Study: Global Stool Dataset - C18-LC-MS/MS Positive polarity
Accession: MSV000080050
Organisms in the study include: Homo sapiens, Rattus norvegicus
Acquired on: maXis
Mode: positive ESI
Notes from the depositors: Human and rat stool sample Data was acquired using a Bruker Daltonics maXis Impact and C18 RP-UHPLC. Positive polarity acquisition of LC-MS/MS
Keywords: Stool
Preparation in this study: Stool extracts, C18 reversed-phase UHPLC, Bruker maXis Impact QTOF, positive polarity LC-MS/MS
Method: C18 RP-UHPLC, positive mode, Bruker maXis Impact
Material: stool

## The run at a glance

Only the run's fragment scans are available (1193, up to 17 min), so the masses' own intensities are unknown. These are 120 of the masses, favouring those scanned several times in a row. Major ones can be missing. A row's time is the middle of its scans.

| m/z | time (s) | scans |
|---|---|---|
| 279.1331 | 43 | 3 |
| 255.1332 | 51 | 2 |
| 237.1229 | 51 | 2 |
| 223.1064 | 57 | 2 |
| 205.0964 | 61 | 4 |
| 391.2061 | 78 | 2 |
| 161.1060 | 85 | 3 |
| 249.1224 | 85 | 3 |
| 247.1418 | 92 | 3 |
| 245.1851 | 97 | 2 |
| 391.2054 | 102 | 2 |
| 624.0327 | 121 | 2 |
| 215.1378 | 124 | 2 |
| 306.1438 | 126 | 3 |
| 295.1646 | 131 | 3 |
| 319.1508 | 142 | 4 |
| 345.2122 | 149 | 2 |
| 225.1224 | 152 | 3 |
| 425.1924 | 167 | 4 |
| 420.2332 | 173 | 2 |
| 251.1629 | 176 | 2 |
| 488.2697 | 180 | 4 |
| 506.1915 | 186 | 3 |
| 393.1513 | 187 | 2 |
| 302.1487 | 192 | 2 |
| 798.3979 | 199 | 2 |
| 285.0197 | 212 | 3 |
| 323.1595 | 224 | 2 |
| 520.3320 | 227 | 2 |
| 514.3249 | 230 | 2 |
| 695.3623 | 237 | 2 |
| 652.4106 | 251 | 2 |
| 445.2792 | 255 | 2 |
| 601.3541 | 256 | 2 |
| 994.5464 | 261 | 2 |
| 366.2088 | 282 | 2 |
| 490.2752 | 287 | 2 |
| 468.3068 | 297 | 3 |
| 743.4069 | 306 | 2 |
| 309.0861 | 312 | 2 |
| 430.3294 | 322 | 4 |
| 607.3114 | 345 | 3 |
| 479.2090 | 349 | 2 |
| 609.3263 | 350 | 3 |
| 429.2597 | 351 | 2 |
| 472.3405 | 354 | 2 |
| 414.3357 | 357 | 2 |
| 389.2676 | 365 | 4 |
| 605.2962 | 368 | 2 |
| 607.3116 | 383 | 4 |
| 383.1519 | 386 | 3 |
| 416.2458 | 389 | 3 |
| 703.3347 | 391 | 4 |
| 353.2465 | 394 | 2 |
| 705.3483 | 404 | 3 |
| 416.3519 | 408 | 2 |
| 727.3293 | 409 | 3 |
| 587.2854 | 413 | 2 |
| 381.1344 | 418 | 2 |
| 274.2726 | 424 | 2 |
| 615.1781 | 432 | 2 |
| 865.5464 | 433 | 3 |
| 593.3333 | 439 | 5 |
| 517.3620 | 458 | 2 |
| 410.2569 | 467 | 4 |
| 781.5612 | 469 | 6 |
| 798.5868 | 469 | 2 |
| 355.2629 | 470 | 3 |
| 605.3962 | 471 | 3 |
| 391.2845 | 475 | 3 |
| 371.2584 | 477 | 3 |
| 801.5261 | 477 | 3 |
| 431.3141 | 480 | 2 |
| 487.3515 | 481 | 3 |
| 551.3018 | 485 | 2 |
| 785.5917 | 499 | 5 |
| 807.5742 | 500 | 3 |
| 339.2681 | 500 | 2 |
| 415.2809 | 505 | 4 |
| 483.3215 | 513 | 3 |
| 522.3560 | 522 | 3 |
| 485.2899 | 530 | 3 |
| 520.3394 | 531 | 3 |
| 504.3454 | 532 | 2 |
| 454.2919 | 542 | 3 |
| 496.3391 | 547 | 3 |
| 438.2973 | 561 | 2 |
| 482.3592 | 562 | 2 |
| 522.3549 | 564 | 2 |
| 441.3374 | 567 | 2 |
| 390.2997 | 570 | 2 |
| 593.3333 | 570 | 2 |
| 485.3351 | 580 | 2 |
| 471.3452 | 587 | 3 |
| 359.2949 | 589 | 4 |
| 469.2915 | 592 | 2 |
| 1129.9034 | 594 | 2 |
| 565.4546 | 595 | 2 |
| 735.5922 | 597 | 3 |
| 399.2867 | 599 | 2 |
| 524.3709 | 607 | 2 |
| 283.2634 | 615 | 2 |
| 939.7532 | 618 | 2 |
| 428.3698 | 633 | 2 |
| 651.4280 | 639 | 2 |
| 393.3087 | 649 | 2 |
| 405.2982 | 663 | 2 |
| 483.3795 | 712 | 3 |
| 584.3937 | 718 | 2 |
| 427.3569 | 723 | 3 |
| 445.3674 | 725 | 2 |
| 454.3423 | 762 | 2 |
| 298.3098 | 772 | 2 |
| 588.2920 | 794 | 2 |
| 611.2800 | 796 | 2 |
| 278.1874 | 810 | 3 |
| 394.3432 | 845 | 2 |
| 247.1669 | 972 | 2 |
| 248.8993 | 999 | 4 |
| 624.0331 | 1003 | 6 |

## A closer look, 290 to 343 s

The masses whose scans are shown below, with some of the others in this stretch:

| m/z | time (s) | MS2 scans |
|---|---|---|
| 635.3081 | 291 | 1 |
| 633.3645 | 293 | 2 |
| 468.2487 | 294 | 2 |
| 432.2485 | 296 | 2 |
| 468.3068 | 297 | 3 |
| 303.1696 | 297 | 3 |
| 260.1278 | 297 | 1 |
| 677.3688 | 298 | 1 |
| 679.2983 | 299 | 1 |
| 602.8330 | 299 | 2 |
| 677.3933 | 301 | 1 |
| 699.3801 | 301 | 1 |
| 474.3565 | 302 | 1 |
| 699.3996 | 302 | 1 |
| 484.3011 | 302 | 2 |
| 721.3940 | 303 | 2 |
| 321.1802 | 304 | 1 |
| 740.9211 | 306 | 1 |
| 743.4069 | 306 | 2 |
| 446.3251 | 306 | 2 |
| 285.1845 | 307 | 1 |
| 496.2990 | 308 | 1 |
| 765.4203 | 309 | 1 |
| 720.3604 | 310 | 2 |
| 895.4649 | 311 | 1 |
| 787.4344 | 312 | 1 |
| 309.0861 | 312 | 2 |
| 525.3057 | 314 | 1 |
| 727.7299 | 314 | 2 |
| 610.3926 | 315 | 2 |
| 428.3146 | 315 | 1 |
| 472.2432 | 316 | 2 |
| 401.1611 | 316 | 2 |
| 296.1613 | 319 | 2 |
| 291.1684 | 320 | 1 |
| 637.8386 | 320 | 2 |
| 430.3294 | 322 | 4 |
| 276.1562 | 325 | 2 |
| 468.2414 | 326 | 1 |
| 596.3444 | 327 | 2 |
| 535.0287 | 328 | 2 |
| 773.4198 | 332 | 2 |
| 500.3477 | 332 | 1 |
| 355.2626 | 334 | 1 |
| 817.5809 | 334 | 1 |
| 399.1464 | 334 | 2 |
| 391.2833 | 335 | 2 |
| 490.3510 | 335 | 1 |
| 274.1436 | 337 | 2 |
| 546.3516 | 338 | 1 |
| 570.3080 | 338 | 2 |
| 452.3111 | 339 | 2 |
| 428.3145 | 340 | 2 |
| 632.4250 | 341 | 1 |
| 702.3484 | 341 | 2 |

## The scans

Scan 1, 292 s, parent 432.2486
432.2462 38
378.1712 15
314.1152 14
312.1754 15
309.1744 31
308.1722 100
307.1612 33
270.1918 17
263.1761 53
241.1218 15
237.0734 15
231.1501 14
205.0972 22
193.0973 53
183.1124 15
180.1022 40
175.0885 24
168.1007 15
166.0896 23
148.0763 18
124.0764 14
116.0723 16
Unassigned.

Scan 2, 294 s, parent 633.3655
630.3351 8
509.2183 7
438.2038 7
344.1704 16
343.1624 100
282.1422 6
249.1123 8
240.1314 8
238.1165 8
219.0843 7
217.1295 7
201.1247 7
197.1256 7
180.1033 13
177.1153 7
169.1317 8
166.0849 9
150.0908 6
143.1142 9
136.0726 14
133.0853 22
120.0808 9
Low-mass fragments fit 150.0908 C9H12NO+, 133.0853 C6H13O3+, 120.0808 C8H10N+.

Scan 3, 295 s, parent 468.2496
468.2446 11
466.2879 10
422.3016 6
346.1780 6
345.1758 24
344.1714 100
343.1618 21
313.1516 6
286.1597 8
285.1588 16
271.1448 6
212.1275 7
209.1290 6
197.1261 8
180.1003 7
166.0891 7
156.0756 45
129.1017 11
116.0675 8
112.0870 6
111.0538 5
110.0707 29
Low-mass fragments fit 156.0756 C6H10N3O2+, 129.1017 C6H13N2O+, 111.0538 C5H7N2O+.

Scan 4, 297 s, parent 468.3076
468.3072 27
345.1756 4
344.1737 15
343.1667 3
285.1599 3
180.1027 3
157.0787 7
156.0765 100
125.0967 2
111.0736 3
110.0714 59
C24H42N3O6+; most likely C24H41N3O6 as [M+H]+. No structure assigned. Class: Carboxylic acids and derivatives.
Peak formulas, by exact mass:
  468.3072 C24H42N3O6+ (precursor)
  156.0765 C6H10N3O2+
  110.0714 C5H8N3+

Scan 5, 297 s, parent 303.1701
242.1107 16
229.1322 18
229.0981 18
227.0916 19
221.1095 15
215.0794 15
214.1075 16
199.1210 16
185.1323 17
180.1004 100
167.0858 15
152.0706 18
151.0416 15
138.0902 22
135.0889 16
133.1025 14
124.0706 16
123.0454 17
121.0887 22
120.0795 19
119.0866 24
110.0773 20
Best ion formula, uncertain: C17H23N2O3+.

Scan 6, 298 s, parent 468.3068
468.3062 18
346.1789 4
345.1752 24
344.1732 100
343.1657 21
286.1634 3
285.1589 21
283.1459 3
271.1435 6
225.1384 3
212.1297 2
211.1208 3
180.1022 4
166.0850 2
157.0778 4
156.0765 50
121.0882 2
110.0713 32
Composition C24H42N3O6+; not identified further. A better scan would help confirm this. Some main peaks are unassigned, so the spectrum may be mixed.

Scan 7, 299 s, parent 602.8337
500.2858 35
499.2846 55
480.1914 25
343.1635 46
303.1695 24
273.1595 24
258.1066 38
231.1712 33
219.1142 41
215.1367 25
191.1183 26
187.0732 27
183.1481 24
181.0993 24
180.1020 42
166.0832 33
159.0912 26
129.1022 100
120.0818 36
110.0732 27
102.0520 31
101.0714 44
Low-mass fragments fit 159.0912 C10H11N2+, 129.1022 C6H13N2O+.

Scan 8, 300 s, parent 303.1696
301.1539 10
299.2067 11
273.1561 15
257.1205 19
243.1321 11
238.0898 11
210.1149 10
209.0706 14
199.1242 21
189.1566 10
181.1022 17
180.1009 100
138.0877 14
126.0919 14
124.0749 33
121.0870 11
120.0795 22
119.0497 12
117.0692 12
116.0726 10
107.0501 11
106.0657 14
C17H23N2O3+; most likely C17H22N2O3 as [M+H]+. No structure assigned.

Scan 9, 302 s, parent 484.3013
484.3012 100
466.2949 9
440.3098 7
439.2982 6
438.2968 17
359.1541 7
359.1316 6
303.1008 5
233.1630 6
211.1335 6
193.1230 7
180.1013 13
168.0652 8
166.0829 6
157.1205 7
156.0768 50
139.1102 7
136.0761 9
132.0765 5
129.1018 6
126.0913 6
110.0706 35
Mass differences fit CO2 to 440.3098. Low-mass fragments fit 168.0652 C8H10NO3+, 129.1018 C6H13N2O+, 126.0913 C7H12NO+, 110.0706 C5H8N3+.

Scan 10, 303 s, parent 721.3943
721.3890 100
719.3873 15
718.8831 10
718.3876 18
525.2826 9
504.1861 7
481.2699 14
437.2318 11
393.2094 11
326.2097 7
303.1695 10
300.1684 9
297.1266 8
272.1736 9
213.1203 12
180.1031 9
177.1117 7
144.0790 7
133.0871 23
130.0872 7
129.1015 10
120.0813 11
Best ion formula, uncertain: C43H53N4O6+. A better scan would help confirm this.
Peak formulas, by exact mass:
  525.2826 C32H37N4O3+ loss of C11H16O3
  393.2094 C19H29N4O5+
  326.2097 C21H28NO2+
  303.1695 C17H23N2O3+
  300.1684 C17H22N3O2+
  297.1266 C22H17O+
  272.1736 C16H22N3O+
  129.1015 C6H13N2O+

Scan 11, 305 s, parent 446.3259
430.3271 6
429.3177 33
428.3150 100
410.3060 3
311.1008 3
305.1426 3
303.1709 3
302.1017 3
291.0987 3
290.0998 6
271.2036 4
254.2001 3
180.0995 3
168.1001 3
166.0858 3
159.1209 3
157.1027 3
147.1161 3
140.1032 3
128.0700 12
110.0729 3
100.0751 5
Composition C27H44NO4+; not identified further.
Peak formulas, by exact mass:
  428.3150 C27H42NO3+ loss of H2O
  128.0700 C6H10NO2+
  100.0751 C5H10NO+

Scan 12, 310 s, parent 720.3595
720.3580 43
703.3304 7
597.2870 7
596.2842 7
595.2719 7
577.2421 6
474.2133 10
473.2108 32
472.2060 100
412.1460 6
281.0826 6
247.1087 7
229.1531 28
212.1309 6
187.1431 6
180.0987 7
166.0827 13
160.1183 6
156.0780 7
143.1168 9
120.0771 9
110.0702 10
Tentative formulas, best first: C38H50N5O9+ 0.10. Low-mass fragments fit 110.0702 C5H8N3+.

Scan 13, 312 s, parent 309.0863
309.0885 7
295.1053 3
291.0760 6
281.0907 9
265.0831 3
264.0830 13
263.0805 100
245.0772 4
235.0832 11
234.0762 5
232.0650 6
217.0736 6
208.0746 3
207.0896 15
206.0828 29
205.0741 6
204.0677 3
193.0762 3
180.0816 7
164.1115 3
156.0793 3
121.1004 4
Likely Flazin, O=C(O)c1cc2c([nH]c3ccccc32)c(-c2ccc(CO)o2)n1 (C17H12N2O4, [M+H]+). Class: Harmala alkaloids.
Peak formulas, by exact mass:
  309.0885 C17H13N2O4+ (precursor)
  291.0760 C17H11N2O3+ loss of H2O
  281.0907 C16H13N2O3+ loss of CO
  263.0805 C16H11N2O2+ loss of CH2O2
  207.0896 C14H11N2+ loss of C3H2O4
  206.0828 C14H10N2+•
  205.0741 C14H9N2+ loss of C3H4O4
Structure candidates for C17H12N2O4 [M+H]+, most likely first:
  79% Flazin, O=C(O)c1cc2c([nH]c3ccccc32)c(-c2ccc(CO)o2)n1
  21% other

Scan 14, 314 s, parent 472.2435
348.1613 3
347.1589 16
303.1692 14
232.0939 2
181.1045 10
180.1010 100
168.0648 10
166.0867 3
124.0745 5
Tentative formulas, best first: C25H34N3O6+ 0.25. Low-mass fragments fit 168.0648 C8H10NO3+.

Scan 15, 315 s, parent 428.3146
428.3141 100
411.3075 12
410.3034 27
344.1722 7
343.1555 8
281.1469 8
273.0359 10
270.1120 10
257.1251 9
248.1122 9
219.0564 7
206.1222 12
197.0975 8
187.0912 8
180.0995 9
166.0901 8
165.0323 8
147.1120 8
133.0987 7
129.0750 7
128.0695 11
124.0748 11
Best ion formula, uncertain: C27H42NO3+.

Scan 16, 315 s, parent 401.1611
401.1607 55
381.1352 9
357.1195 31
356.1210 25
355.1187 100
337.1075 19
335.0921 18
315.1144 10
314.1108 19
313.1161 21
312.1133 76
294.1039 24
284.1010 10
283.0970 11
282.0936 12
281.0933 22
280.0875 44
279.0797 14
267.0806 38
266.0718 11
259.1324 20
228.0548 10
C22H26ClN2O3+; most likely C22H25ClN2O3 as [M+H]+. No structure assigned.
Peak formulas, by exact mass:
  401.1607 C22H26ClN2O3+ (precursor)
  355.1187 C20H20ClN2O2+ loss of C2H6O
  337.1075 C20H18ClN2O+
  335.0921 C20H16ClN2O+
  315.1144 C19H20ClO2+ loss of C3H6N2O
  312.1133 C19H19ClNO+ loss of C3H7NO2
  294.1039 C19H17ClN+ loss of C3H9NO3
  283.0970 C17H16ClN2+ loss of C5H10O3
  280.0875 C18H15ClN+ loss of C4H11NO3
  279.0797 C18H14ClN+•
  267.0806 C17H14ClN+•
  266.0718 C17H13ClN+ loss of C5H13NO3
  259.1324 C16H19O3+ loss of C6H7ClN2
Structure candidates for C22H25ClN2O3 [M+H]+, most likely first:
  29% CCOC(=O)N1CCC(C2(O)c3ccc(Cl)cc3CCc3cccnc32)CC1
  9% CCOC(=O)N1CCC(C2c3ccc(Cl)cc3C(O)Cc3cccnc32)CC1
  8% CCOC(=O)N1CCC(O)(C2c3ccc(Cl)cc3CCc3cccnc32)CC1
  54% other

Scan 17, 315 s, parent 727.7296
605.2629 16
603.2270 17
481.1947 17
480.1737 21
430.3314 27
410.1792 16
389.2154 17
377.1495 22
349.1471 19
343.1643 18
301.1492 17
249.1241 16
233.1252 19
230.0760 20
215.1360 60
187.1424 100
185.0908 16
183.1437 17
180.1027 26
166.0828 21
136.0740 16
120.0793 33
Low-mass fragments fit 120.0793 C8H10N+.

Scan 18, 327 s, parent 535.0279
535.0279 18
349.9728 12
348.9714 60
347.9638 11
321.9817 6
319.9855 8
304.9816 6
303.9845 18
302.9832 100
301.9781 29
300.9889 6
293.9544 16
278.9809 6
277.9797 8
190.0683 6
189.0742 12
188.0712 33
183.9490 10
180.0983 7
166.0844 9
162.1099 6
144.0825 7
No confident match or formula.

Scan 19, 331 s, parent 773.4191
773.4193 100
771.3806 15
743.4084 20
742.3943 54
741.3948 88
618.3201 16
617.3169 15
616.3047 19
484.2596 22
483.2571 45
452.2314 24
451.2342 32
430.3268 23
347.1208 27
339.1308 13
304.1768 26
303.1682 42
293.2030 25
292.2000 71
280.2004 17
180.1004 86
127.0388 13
Mass differences fit CH2O to 743.4084. Low-mass fragments fit 127.0388 C6H7O3+.

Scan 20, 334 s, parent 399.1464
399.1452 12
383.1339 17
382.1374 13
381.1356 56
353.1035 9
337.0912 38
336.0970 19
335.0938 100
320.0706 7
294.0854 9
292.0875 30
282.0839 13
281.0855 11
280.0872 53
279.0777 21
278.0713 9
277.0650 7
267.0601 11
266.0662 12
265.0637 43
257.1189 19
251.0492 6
Tentatively CCOC(=O)N1CCC(=C2c3ccc(Cl)cc3C(O)Cc3cccnc32)CC1 or a related isomer (C22H23ClN2O3, [M+H]+).
Peak formulas, by exact mass:
  399.1452 C22H24ClN2O3+ (precursor)
  381.1356 C22H22ClN2O2+ loss of H2O
  353.1035 C20H18ClN2O2+ loss of C2H6O
  335.0938 C20H16ClN2O+
  292.0875 C19H15ClN+ loss of C3H9NO3
  280.0872 C18H15ClN+ loss of C4H9NO3
  279.0777 C15H16ClO3+ loss of C7H8N2
  278.0713 C18H13ClN+ loss of C4H11NO3
  265.0637 C17H12ClN+•
  257.1189 C19H15N+•
Structure candidates for C22H23ClN2O3 [M+H]+, most likely first:
  21% CCOC(=O)N1CCC(=C2c3ccc(Cl)cc3C(O)Cc3cccnc32)CC1
  8% CCOC(=O)N1CCC(=C2c3ccc(Cl)cc3CC(O)c3cccnc32)CC1
  71% other

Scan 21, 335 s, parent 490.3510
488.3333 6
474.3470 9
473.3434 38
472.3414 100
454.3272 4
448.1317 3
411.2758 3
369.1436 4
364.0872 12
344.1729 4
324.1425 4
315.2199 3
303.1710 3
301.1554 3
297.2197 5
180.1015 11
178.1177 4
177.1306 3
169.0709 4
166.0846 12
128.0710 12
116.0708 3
Best ion formula, uncertain: C29H48NO5+.
Peak formulas, by exact mass:
  472.3414 C29H46NO4+ loss of H2O
  297.2197 C21H29O+ loss of C8H19NO4
  180.1015 C10H14NO2+
  166.0846 C9H12NO2+

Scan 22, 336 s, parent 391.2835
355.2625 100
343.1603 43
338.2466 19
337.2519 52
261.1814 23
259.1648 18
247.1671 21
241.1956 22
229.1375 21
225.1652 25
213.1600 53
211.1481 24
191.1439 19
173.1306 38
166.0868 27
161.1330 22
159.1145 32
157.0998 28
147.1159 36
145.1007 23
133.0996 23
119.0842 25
Composition C24H39O4+; not identified further.

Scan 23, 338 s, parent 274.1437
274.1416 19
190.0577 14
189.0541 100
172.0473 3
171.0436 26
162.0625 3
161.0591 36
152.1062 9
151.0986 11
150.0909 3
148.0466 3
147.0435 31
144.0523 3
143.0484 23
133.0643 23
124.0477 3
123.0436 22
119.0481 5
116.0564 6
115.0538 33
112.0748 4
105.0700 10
Composition C16H20NO3+; not identified further.
Peak formulas, by exact mass:
  274.1416 C16H20NO3+ (precursor)
  189.0541 C11H9O3+ loss of C5H11N
  171.0436 C11H7O2+ loss of C5H13NO
  161.0591 C10H9O2+ loss of C6H11NO
  152.1062 C9H14NO+ loss of C7H6O2
  151.0986 C9H13NO+•
  147.0435 C9H7O2+ loss of C7H13NO
  143.0484 C10H7O+ loss of C6H13NO2
  133.0643 C9H9O+ loss of C7H11NO2
  123.0436 C7H7O2+ loss of C9H13NO
  119.0481 C8H7O+ loss of C8H13NO2
  115.0538 C9H7+ loss of C7H13NO3
  105.0700 C8H9+ loss of C8H11NO3

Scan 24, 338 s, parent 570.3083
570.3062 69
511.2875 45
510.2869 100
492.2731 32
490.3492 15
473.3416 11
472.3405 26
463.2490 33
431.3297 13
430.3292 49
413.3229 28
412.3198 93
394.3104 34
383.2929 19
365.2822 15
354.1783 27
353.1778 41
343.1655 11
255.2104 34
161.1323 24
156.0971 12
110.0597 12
C29H48NO8S+; most likely C29H47NO8S as [M+H]+. No structure assigned.
Peak formulas, by exact mass:
  570.3062 C29H48NO8S+ (precursor)
  510.2869 C27H44NO6S+ loss of C2H4O2
  490.3492 C29H48NO5+ loss of SO3
  472.3405 C29H46NO4+ loss of H2O4S
  463.2490 C26H39O5S+ loss of C3H9NO3
  430.3292 C27H44NO3+ loss of C2H4O5S
  412.3198 C27H42NO2+ loss of C2H6O6S
  383.2929 C26H39O2+ loss of C3H9NO6S
  365.2822 C26H37O+
  353.1778 C19H29O4S+
  255.2104 C19H27+
  161.1323 C12H17+
  110.0597 C6H8NO+

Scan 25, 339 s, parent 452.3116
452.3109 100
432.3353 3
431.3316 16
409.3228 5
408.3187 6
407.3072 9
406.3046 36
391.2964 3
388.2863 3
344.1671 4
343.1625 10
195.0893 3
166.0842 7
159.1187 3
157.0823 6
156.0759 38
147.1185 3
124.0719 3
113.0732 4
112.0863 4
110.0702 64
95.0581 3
C24H42N3O5+; most likely C24H41N3O5 as [M+H]+. No structure assigned. A better scan would help confirm this.
Peak formulas, by exact mass:
  452.3109 C24H42N3O5+ (precursor)
  408.3187 C23H42N3O3+ loss of CO2
  406.3046 C23H40N3O3+ loss of CH2O2
  156.0759 C6H10N3O2+
  112.0863 C5H10N3+
  110.0702 C5H8N3+

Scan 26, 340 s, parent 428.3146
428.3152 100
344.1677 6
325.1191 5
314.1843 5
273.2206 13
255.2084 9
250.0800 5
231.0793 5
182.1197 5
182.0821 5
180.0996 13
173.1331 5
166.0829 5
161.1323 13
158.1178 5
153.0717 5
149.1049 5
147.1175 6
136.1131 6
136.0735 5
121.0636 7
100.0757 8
Best ion formula, uncertain: C27H42NO3+.

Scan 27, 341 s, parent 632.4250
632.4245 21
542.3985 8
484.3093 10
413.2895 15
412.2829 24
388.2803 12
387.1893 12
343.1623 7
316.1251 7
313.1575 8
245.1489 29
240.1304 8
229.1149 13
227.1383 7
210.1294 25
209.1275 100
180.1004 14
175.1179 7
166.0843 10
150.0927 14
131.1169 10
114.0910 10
Low-mass fragments fit 114.0910 C6H12NO+.

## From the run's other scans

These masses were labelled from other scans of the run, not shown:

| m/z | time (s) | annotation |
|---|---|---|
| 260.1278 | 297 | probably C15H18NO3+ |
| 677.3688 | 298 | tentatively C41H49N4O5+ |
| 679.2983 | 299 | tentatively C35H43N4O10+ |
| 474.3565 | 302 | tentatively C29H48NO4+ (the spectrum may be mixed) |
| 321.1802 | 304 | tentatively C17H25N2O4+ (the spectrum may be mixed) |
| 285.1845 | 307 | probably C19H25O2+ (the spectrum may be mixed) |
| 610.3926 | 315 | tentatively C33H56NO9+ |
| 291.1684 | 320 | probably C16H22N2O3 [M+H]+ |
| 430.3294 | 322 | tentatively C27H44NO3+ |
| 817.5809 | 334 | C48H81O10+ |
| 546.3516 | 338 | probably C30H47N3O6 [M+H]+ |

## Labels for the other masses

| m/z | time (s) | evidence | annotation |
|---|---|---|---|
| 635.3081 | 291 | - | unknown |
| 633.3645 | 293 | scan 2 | unknown |
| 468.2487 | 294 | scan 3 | unknown |
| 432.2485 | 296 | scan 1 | unknown |
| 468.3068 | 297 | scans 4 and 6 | probably C24H41N3O6 [M+H]+ |
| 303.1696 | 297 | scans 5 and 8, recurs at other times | probably C17H22N2O3 [M+H]+ (perhaps background, or a peak's tail) |
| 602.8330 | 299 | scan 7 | unknown |
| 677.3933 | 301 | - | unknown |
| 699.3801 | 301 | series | probably an ethoxylated polymer, in a series with steps of C2H4O |
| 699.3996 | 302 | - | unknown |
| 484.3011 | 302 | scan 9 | unknown |
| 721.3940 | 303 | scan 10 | tentatively C43H53N4O6+ |
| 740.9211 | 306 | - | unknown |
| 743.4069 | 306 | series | probably an ethoxylated polymer, in a series with steps of C2H4O |
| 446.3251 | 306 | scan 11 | C27H44NO4+ |
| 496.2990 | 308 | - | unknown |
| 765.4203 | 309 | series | probably an ethoxylated polymer, in a series with steps of C2H4O |
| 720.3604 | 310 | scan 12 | unknown |
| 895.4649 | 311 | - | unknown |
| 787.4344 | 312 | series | probably an ethoxylated polymer, in a series with steps of C2H4O |
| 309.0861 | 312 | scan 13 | likely Flazin, C17H12N2O4 [M+H]+ |
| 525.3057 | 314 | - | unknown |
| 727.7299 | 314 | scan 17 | unknown |
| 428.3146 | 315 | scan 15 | tentatively C27H42NO3+ |
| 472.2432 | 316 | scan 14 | unknown |
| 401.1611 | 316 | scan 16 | probably C22H25ClN2O3 [M+H]+ |
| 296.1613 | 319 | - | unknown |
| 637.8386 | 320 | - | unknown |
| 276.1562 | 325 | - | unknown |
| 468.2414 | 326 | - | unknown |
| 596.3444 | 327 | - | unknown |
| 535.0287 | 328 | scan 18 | unknown |
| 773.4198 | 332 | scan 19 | unknown |
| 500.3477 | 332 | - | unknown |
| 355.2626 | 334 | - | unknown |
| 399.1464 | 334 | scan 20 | tentatively CCOC(=O)N1CCC(=C2c3ccc(Cl)cc3C(O)Cc3cccnc32)CC1 or an isomer, C22H23ClN2O3 [M+H]+ |
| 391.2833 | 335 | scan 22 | probably C24H39O4+ |
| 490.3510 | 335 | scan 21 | tentatively C29H48NO5+ |
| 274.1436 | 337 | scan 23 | C16H20NO3+ |
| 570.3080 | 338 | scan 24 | probably C29H47NO8S [M+H]+ |
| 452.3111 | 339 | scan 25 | probably C24H41N3O5 [M+H]+ |
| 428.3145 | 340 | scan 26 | tentatively C27H42NO3+ |
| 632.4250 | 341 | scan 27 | unknown |
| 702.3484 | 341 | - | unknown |